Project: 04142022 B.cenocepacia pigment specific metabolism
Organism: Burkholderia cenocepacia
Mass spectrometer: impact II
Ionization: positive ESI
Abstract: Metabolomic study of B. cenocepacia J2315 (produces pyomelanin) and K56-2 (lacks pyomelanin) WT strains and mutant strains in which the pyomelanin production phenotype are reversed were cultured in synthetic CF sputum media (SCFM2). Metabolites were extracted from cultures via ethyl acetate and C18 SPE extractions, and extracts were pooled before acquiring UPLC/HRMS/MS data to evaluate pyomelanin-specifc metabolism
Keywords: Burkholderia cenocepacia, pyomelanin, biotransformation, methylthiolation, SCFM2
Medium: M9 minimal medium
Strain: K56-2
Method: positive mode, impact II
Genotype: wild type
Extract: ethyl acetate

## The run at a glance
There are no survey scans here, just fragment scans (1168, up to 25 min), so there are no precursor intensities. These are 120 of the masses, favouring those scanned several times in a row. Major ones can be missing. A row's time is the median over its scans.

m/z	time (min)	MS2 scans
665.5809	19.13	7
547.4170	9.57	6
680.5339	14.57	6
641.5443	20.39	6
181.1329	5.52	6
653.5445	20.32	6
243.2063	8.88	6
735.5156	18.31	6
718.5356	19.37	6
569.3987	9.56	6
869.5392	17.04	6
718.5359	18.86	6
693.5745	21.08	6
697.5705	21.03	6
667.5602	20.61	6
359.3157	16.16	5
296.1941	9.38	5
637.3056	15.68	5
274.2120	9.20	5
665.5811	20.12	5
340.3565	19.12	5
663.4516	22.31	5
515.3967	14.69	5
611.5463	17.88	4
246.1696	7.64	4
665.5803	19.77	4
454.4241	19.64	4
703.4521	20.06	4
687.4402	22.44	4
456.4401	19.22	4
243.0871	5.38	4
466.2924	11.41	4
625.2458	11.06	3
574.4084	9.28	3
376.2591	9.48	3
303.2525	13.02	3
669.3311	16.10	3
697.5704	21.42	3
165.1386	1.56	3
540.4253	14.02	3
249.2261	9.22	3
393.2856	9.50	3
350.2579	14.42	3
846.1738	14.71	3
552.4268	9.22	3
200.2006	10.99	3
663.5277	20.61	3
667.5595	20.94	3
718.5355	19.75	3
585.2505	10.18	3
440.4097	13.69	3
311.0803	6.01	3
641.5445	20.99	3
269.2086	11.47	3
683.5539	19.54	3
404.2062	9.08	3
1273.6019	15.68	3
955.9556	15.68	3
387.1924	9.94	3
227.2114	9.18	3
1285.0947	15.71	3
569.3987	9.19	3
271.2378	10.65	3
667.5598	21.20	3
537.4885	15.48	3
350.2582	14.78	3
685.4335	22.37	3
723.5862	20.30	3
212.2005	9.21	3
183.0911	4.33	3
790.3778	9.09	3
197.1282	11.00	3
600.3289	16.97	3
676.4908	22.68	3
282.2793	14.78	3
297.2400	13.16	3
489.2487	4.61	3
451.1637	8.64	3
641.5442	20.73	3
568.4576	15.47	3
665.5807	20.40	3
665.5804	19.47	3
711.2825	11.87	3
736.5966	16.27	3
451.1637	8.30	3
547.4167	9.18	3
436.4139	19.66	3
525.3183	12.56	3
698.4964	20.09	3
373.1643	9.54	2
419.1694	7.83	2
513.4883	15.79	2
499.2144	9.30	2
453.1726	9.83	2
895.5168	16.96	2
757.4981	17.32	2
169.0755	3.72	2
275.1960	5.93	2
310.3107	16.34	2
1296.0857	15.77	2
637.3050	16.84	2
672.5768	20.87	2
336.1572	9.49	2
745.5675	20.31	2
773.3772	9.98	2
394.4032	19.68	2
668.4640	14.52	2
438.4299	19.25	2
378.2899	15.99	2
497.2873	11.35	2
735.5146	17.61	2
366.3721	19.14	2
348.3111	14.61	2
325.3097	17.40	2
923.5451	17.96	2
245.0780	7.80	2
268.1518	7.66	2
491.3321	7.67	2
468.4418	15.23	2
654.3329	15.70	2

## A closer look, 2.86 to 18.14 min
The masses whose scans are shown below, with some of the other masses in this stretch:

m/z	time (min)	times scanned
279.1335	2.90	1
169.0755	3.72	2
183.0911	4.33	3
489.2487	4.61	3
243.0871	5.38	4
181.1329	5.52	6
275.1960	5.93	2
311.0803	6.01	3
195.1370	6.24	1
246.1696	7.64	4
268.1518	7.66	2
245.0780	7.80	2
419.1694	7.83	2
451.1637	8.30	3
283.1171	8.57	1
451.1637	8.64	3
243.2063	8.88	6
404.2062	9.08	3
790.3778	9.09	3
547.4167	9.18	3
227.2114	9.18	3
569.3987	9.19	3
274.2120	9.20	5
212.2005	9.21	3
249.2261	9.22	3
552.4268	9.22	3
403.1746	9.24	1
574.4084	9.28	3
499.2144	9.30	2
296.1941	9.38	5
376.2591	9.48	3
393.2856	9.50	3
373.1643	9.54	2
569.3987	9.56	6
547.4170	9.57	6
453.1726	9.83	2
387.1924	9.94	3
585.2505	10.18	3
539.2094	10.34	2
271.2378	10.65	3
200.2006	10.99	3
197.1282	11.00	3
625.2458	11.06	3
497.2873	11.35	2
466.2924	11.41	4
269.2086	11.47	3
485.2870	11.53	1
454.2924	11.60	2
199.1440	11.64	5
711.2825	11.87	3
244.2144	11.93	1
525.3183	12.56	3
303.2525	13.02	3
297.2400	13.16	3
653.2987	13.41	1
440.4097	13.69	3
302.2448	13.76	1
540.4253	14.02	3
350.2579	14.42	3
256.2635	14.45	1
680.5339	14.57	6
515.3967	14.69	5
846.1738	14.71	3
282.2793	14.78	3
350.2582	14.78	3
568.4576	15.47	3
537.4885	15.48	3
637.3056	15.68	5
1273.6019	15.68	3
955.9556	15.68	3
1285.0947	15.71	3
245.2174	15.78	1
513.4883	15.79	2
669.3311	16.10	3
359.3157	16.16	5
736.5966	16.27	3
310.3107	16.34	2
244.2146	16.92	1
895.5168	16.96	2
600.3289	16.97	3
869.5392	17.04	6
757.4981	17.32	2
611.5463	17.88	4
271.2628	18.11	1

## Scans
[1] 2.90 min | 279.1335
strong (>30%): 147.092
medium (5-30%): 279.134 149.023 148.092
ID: Likely alpha-ribazole, Cc1cc2ncn(C3OC(CO)C(O)C3O)c2cc1C (C14H18N2O4, [M+H]+). Estimated probability 0.80. Class: Nucleoside and nucleotide analogues.
Chance of each structure for C14H18N2O4 [M+H]+:
alpha-ribazole, Cc1cc2ncn(C3OC(CO)C(O)C3O)c2cc1C, p=80%
other, p=20%
Peak formulas, by exact mass:
147.092: C9H11N2+ from *n1cnc2cc(C)c(C)cc21
149.023: C8H5O3+
279.134: C14H19N2O4+ precursor

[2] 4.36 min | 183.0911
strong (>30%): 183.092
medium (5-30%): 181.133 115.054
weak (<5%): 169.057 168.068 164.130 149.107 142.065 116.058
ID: [M+H]+ of C12H10N2; best candidate, uncertain: Harman, Cc1nccc2c1[nH]c1ccccc12. Estimated probability 0.57.
Chance of each structure for C12H10N2 [M+H]+:
Harman, Cc1nccc2c1[nH]c1ccccc12, p=57%
Marinoquinoline A, Cc1nc2ccccc2c2cc[nH]c12, p=5%
other, p=38%
Peak formulas, by exact mass:
115.054: C9H7+
142.065: C10H8N+
168.068: C11H8N2+•
183.092: C12H11N2+ precursor

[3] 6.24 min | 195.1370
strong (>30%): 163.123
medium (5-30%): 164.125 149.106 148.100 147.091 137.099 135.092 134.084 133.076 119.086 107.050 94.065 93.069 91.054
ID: Ion formula probably C12H19O2+. The call may need more than this one scan. Much of the strong signal is not assigned to this ion.

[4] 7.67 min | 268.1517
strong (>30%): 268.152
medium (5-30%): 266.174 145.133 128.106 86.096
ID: The ion is C12H23NNaO4+. Another ion of the same compound would help confirm this.

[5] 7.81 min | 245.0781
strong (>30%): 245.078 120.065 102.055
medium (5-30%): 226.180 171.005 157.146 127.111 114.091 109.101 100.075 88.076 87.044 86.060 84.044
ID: Ion formula probably C12H14NaO4+. Possibly formed in the source. Much of the strong signal is not assigned to this ion.

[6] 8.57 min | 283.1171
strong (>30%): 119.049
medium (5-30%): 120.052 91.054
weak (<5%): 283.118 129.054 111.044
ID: Formula candidates: C14H19O6+ 0.79. The first would be C14H18O6 as [M+H]+. Under C14H19O6+: assigned product ions: 119.049 C8H7O+, 91.054 C7H7+.

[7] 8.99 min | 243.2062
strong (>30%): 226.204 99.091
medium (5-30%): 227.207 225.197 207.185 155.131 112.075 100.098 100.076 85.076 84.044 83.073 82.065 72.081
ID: Ion formula probably C13H27N2O2+. Estimated probability 0.75.
Peak formulas, by exact mass:
72.081: C4H10N+
82.065: C5H8N+
84.044: C4H6NO+
85.076: C4H9N2+
99.091: C5H11N2+
100.076: C5H10NO+
112.075: C6H10NO+
207.185: C13H23N2+
225.197: C13H25N2O+

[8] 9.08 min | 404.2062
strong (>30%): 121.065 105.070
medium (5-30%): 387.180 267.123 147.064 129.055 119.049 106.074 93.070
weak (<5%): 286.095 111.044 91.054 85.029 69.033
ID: C22H30NO6+; most likely C22H26O6 as [M+NH4]+. No structure assigned. Estimated probability 0.95.
Chance of each structure for C22H26O6 [M+NH4]+:
Cc1ccc(C2OC3COC(c4ccc(C)cc4)OC3C(C(O)CO)O2)cc1, p=47%
Cc1ccc(C2OCC(C(O)C(O)C3COC(c4ccc(C)cc4)O3)O2)cc1, p=9%
Cc1ccccc1C1OC2COC(c3ccccc3C)OC2C(C(O)CO)O1, p=4%
Cc1ccc(C2OCC(C3OC(c4ccc(C)cc4)OC3C(O)CO)O2)cc1, p=3%
other, p=37%
Peak formulas, by exact mass:
69.033: C4H5O+
91.054: C7H7+
93.070: C7H9+
105.070: C8H9+
111.044: C6H7O2+
119.049: C8H7O+
121.065: C8H9O+
129.055: C6H9O3+
147.064: C6H11O4+
267.123: C14H19O5+
387.180: C22H27O6+

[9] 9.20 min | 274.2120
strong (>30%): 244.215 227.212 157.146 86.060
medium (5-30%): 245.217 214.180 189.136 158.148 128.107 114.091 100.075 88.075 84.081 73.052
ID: [M+H]+ of Fragin (C13H27N3O3); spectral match. C(C)(C)C(CNC(=O)CCCCCCC)[N+]([O-])=NO. Class: Organonitrogen compounds.
Peak formulas, by exact mass:
84.081: C5H10N+
86.060: C4H8NO+
88.075: C4H10NO+
100.075: C5H10NO+
114.091: C6H12NO+
128.107: C7H14NO+
214.180: C12H24NO2+

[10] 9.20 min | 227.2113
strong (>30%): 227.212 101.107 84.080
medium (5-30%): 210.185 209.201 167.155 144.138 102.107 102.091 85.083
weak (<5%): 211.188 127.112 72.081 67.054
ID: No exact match. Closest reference: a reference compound, CCCCCCCC(=O)NCCCCCN ([M+H]+ 229.2274), shifted by -2.0157 (-H2). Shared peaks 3, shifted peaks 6. That gives C13H26N2O ([M+H]+). Suggests two fewer hydrogens (one more ring or double bond). The formula is firmer than the structure.
Peak formulas, by exact mass:
67.054: C5H7+
84.080: C5H10N+
101.107: C5H13N2+
127.112: C8H15O+
144.138: C8H18NO+
210.185: C13H24NO+
227.212: C13H27N2O+ precursor

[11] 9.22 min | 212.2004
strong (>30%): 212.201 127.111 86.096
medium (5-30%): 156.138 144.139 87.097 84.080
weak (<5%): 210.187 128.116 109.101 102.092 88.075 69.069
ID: C13H26NO+; most likely C13H25NO as [M+H]+. No structure assigned. Estimated probability 0.94.
Chance of each structure for C13H25NO [M+H]+:
C=CCCCNC(=O)CCCCCCC (in silico), p=12%
1-(2-methylpyrrolidin-1-yl)octan-1-one, CCCCCCCC(=O)N1CCCC1C, p=4%
other, p=84%
Peak formulas, by exact mass:
69.069: C5H9+
84.080: C5H10N+
86.096: C5H12N+
88.075: C4H10NO+
102.092: C5H12NO+
109.101: C8H13+
127.111: C8H15O+
144.139: C8H18NO+
156.138: C9H18NO+
212.201: C13H26NO+ precursor

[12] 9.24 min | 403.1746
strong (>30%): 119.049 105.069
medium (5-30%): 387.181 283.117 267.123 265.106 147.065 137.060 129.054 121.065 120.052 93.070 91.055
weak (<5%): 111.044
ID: C22H27O7+; most likely C22H26O7 as [M+H]+. No structure assigned. Estimated probability 0.96. Class: Benzene and substituted derivatives.
Chance of each structure for C22H26O7 [M+H]+:
Cc1ccc(C2OC3COC(c4ccc(CO)cc4)OC3C(C(O)CO)O2)cc1 (in silico), p=6%
Cc1ccc(C2OCC3OC(c4ccc(CO)cc4)OC(C(O)CO)C3O2)cc1 (in silico), p=4%
Cc1ccc(C(=O)OCC(O)C(O)C(O)C2COC(c3ccc(C)cc3)O2)cc1 (in silico), p=4%
other, p=86%
Peak formulas, by exact mass:
91.055: C7H7+
93.070: C7H9+
105.069: C8H9+
111.044: C6H7O2+
119.049: C8H7O+
121.065: C8H9O+
129.054: C6H9O3+
137.060: C8H9O2+
147.065: C6H11O4+
265.106: C14H17O5+
267.123: C14H19O5+
283.117: C14H19O6+

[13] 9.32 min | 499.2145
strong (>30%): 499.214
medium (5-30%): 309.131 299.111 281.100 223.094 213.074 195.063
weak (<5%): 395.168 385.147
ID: C22H36NaO11+; most likely C22H36O11 as [M+Na]+. No structure assigned. Estimated probability 0.98. Class: Carboxylic acids and derivatives.
Chance of each structure for C22H36O11 [M+Na]+:
CCOC(=O)CC(C)OC(=O)CC(C)OC(=O)CC(C)OC(=O)CC(C)OC(=O)CC(C)O (in silico), p=20%
other, p=80%
Peak formulas, by exact mass:
195.063: C8H12NaO4+
223.094: C10H16NaO4+
309.131: C14H22NaO6+
499.214: C22H36NaO11+ precursor

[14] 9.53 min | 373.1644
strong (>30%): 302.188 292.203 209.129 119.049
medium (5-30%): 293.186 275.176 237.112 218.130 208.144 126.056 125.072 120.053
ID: Fragments with one fitting formula: 126.056 C6H8NO2+, 125.072 C6H9N2O+.

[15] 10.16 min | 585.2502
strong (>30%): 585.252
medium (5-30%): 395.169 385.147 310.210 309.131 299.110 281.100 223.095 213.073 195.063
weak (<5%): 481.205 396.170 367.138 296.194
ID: C26H42NaO13+; most likely C26H42O13 as [M+Na]+. No structure assigned. Estimated probability 0.99. Class: Carboxylic acids and derivatives.
Chance of each structure for C26H42O13 [M+Na]+:
CCOC(=O)CC(C)OC(=O)CC(C)OC(=O)CC(C)OC(=O)CC(C)OC(=O)CC(C)OC(=O)CC(C)O (in silico), p=15%
other, p=85%
Peak formulas, by exact mass:
195.063: C8H12NaO4+
213.073: C8H14NaO5+
585.252: C26H42NaO13+ precursor

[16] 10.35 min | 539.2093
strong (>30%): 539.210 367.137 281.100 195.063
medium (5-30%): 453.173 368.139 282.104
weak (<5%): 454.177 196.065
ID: The ion is C24H36NaO12+. Estimated probability 1.00.
Peak formulas, by exact mass:
195.063: C8H12NaO4+
539.210: C24H36NaO12+ precursor

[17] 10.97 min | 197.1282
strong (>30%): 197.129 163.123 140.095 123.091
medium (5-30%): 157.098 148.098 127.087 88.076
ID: The ion is C10H17N2O2+. Estimated probability 0.99.
Peak formulas, by exact mass:
88.076: C4H10NO+
123.091: C7H11N2+
127.087: C6H11N2O+
157.098: C7H13N2O2+
197.129: C10H17N2O2+ precursor

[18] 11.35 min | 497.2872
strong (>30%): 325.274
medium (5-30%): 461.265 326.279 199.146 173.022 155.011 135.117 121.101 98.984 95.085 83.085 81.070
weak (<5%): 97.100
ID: C23H46O9P+; most likely C23H45O9P as [M+H]+. No structure assigned. Estimated probability 1.00. Class: Glycerophospholipids.
Peak formulas, by exact mass:
81.070: C6H9+
83.085: C6H11+
95.085: C7H11+
97.100: C7H13+
98.984: H4O4P+
121.101: C9H13+
135.117: C10H15+
155.011: C3H8O5P+
325.274: C20H37O3+
461.265: C23H42O7P+

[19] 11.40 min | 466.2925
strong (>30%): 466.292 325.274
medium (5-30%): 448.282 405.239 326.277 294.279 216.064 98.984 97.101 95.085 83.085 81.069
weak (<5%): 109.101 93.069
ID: lysophosphatidylethanolamine; LPE 17:1; C22H44NO7P; [M+H]+. Double-bond position and branching are not determined.
Peak formulas, by exact mass:
81.069: C6H9+
83.085: C6H11+
93.069: C7H9+
95.085: C7H11+
97.101: C7H13+
98.984: H4O4P+
109.101: C8H13+
216.064: C5H15NO6P+
294.279: C19H36NO+
325.274: C20H37O3+
405.239: C20H38O6P+
448.282: C22H43NO6P+
466.292: C22H45NO7P+ precursor

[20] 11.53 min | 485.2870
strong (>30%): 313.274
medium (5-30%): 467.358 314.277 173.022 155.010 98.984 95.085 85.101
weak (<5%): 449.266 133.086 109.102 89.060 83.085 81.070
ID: Tentative: LPG 16:0 (C22H45O9P, [M+H]+). The spectrum gives chain length, not branching or attachment site. Compound class: lysophosphatidylglycerol.
Peak formulas, by exact mass:
109.102: C8H13+
155.010: C3H8O5P+
313.274: C19H37O3+
449.266: C22H42O7P+

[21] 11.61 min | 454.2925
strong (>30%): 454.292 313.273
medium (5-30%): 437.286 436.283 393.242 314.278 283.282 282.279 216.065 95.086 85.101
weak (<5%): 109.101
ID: LPE 16:0, C21H44NO7P, [M+H]+; lysophosphatidylethanolamine by its class-specific fragments.
Peak formulas, by exact mass:
85.101: C6H13+
95.086: C7H11+
109.101: C8H13+
282.279: C18H36NO+
313.273: C19H37O3+
393.242: C19H38O6P+
436.283: C21H43NO6P+
454.292: C21H45NO7P+ precursor

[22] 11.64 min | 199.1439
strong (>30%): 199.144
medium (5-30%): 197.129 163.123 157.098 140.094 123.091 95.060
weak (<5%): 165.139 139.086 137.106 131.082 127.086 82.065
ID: The ion is C10H19N2O2+. Estimated probability 0.95.
Peak formulas, by exact mass:
82.065: C5H8N+
95.060: C5H7N2+
123.091: C7H11N2+
127.086: C6H11N2O+
131.082: C5H11N2O2+
137.106: C8H13N2+
139.086: C7H11N2O+
163.123: C10H15N2+
199.144: C10H19N2O2+ precursor

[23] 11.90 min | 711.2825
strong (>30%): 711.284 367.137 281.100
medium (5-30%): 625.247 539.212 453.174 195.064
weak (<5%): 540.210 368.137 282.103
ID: The ion is C32H48NaO16+. Estimated probability 0.99.
Peak formulas, by exact mass:
195.064: C10H11O4+
711.284: C32H48NaO16+ precursor

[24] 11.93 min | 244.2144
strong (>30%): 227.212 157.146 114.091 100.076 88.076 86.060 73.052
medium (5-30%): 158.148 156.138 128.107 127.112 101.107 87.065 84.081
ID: Fragments with one fitting formula: 101.107 C5H13N2+.

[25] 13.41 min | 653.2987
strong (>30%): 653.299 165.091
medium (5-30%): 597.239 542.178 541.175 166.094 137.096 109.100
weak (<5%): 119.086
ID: Mass differences fit C4H8 to 597.239. Fragments with one fitting formula: 109.100 C8H13+.

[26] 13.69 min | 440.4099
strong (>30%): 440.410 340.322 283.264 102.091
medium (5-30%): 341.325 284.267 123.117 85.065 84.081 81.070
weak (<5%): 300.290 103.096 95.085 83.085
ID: C27H54NO3+; most likely C27H53NO3 as [M+H]+. No structure assigned. Estimated probability 0.95.
Chance of each structure for C27H53NO3 [M+H]+:
CCCCCCCCCCCCCCCC(=O)OCCN1C(C)(C)CC(O)CC1(C)C (in silico), p=20%
other, p=80%
Peak formulas, by exact mass:
81.070: C6H9+
84.081: C5H10N+
85.065: C5H9O+
102.091: C5H12NO+
123.117: C9H15+
283.264: C18H35O2+
300.290: C18H38NO2+
340.322: C21H42NO2+
440.410: C27H54NO3+ precursor

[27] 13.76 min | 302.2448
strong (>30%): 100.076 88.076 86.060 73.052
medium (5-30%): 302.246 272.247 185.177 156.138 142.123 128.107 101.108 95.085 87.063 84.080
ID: C15H32N3O3+; most likely C15H31N3O3 as [M+H]+. No structure assigned. Estimated probability 0.84.
Chance of each structure for C15H31N3O3 [M+H]+:
CCCCCCCCCC(=O)NCC(C(C)C)[N+]([O-])=NO (in silico), p=18%
other, p=82%
Peak formulas, by exact mass:
84.080: C5H10N+
86.060: C4H8NO+
88.076: C4H10NO+
95.085: C7H11+
100.076: C5H10NO+
101.108: C5H13N2+
128.107: C7H14NO+
142.123: C8H16NO+
156.138: C9H18NO+
302.246: C15H32N3O3+ precursor

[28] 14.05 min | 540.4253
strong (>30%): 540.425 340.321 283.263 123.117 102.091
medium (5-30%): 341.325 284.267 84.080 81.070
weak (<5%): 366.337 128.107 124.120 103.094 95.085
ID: C31H58NO6+; most likely C31H57NO6 as [M+H]+. No structure assigned. Estimated probability 0.95. Class: Fatty Acyls.
Chance of each structure for C31H57NO6 [M+H]+:
CCCCCCCCCCCCCCCC(=O)OCCN1C(C)(C)CC(OC(=O)CCC(=O)O)CC1(C)C (in silico), p=23%
other, p=77%
Peak formulas, by exact mass:
81.070: C6H9+
84.080: C5H10N+
95.085: C7H11+
102.091: C5H12NO+
123.117: C9H15+
128.107: C7H14NO+
283.263: C18H35O2+
340.321: C21H42NO2+
366.337: C23H44NO2+
540.425: C31H58NO6+ precursor

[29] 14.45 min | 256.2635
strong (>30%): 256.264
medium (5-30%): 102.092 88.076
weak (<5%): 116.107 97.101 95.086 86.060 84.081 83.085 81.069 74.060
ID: Formula C16H33NO, ion [M+H]+. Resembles Palmitamide (CCCCCCCCCCCCCCCC(N)=O) but not peak for peak; possibly an isomer. Chain, branch and double-bond positions are not determined. (Fatty Acyls).
Peak formulas, by exact mass:
74.060: C3H8NO+
81.069: C6H9+
83.085: C6H11+
86.060: C4H8NO+
88.076: C4H10NO+
95.086: C7H11+
97.101: C7H13+
102.092: C5H12NO+
116.107: C6H14NO+
256.264: C16H34NO+ precursor

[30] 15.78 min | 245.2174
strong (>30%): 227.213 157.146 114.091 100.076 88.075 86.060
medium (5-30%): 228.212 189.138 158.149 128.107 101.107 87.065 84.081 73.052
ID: No annotation.

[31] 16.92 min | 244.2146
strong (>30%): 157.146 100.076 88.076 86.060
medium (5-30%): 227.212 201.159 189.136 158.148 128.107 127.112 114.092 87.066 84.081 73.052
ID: No confident match or formula.

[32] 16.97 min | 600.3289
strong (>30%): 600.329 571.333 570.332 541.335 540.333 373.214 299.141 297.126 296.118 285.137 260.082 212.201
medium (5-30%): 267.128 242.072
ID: Unassigned.

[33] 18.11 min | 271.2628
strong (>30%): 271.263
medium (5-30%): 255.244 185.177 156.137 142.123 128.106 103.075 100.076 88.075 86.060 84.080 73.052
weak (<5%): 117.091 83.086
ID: Fragments with one fitting formula: 83.086 C6H11+.

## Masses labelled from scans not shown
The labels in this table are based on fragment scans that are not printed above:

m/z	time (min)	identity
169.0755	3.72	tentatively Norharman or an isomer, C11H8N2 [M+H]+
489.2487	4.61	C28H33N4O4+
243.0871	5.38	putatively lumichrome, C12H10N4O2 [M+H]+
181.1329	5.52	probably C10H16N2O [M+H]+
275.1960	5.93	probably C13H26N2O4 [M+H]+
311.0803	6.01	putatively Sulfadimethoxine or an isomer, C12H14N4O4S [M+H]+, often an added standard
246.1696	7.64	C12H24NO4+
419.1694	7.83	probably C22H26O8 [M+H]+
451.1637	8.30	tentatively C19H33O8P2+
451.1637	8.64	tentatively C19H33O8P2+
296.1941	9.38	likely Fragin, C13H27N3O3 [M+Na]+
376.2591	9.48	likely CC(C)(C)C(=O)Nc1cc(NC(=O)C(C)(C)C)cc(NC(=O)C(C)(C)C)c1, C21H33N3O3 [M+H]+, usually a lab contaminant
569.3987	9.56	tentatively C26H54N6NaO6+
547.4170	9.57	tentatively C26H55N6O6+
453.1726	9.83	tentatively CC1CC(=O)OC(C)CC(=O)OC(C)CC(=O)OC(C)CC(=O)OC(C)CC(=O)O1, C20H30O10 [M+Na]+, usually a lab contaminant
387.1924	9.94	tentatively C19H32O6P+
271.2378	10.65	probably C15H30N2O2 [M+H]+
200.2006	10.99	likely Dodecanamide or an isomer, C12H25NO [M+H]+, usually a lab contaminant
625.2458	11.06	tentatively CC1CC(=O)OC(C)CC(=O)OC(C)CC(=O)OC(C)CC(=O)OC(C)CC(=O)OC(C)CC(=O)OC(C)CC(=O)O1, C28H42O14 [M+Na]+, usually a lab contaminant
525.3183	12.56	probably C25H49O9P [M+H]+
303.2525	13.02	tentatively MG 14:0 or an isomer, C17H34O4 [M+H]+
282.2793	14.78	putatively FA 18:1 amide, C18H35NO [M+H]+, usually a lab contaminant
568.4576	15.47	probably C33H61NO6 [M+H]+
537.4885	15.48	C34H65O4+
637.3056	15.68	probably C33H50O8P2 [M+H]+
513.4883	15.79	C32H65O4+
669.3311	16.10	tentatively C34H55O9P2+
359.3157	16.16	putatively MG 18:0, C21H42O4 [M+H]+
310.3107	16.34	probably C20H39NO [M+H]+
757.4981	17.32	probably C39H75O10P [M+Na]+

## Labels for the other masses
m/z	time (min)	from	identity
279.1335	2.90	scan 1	likely alpha-ribazole, C14H18N2O4 [M+H]+
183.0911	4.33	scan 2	tentatively Harman, C12H10N2 [M+H]+
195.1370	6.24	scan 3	tentatively C12H19O2+ (the spectrum may be mixed)
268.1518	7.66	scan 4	probably C12H23NNaO4+
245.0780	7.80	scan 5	tentatively C12H14NaO4+ (the spectrum may be mixed)
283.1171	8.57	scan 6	unknown
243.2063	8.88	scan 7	tentatively C13H27N2O2+
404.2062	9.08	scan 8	probably C22H26O6 [M+NH4]+
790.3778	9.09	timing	probably [2M+NH4]+ of the molecule that gives 404.2062 (C22H26O6)
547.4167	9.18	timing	probably [2M+H]+ of the molecule that gives 274.2120 (putatively Fragin)
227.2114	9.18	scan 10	probably C13H26N2O [M+H]+
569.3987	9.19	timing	probably [2M+Na]+ of the molecule that gives 274.2120 (putatively Fragin)
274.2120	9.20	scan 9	putatively Fragin, C13H27N3O3 [M+H]+
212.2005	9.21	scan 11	probably C13H25NO [M+H]+
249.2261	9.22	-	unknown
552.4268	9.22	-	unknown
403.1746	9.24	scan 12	probably C22H26O7 [M+H]+
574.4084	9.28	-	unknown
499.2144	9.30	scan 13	probably C22H36O11 [M+Na]+
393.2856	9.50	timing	probably [M+NH4]+ of the molecule that gives 376.2591 (C21H33N3O3), usually a lab contaminant
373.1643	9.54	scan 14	unknown
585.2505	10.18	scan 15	probably C26H42O13 [M+Na]+
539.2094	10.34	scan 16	C24H36NaO12+
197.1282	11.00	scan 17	C10H17N2O2+
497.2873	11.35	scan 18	probably C23H45O9P [M+H]+
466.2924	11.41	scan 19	LPE 17:1, C22H44NO7P [M+H]+
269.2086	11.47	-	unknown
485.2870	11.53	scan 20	tentatively LPG 16:0 or an isomer, C22H45O9P [M+H]+
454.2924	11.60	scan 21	LPE 16:0, C21H44NO7P [M+H]+
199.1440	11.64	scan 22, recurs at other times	C10H19N2O2+ (perhaps background, or a peak's tail)
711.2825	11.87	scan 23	C32H48NaO16+
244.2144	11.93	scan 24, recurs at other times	unknown (perhaps background, or a peak's tail)
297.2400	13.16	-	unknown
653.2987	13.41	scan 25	unknown
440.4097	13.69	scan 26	probably C27H53NO3 [M+H]+
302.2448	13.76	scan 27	probably C15H31N3O3 [M+H]+
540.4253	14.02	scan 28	probably C31H57NO6 [M+H]+
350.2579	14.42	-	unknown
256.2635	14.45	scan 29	tentatively Palmitamide or an isomer, C16H33NO [M+H]+, usually a lab contaminant
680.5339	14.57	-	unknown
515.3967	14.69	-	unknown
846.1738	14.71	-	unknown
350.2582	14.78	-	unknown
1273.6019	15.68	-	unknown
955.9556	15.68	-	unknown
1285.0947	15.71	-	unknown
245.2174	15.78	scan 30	unknown
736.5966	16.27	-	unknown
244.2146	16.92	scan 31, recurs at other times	unknown (perhaps background, or a peak's tail)
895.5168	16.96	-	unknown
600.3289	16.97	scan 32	unknown
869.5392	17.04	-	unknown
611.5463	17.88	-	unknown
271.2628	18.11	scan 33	unknown

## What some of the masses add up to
- At 9.08 min, 2 masses probably come from one molecule, C22H26O6: 404.2062 [M+NH4]+ and 790.3778 [2M+NH4]+.
- At 9.20 min, 3 masses probably come from one molecule, putatively Fragin (C13H27N3O3): 274.2120 [M+H]+, 547.4167 [2M+H]+ and 569.3987 [2M+Na]+.
- At 9.48 min, 2 masses probably come from one molecule, likely CC(C)(C)C(=O)Nc1cc(NC(=O)C(C)(C)C)cc(NC(=O)C(C)(C)C)c1 (C21H33N3O3), usually a lab contaminant: 376.2591 [M+H]+ and 393.2856 [M+NH4]+.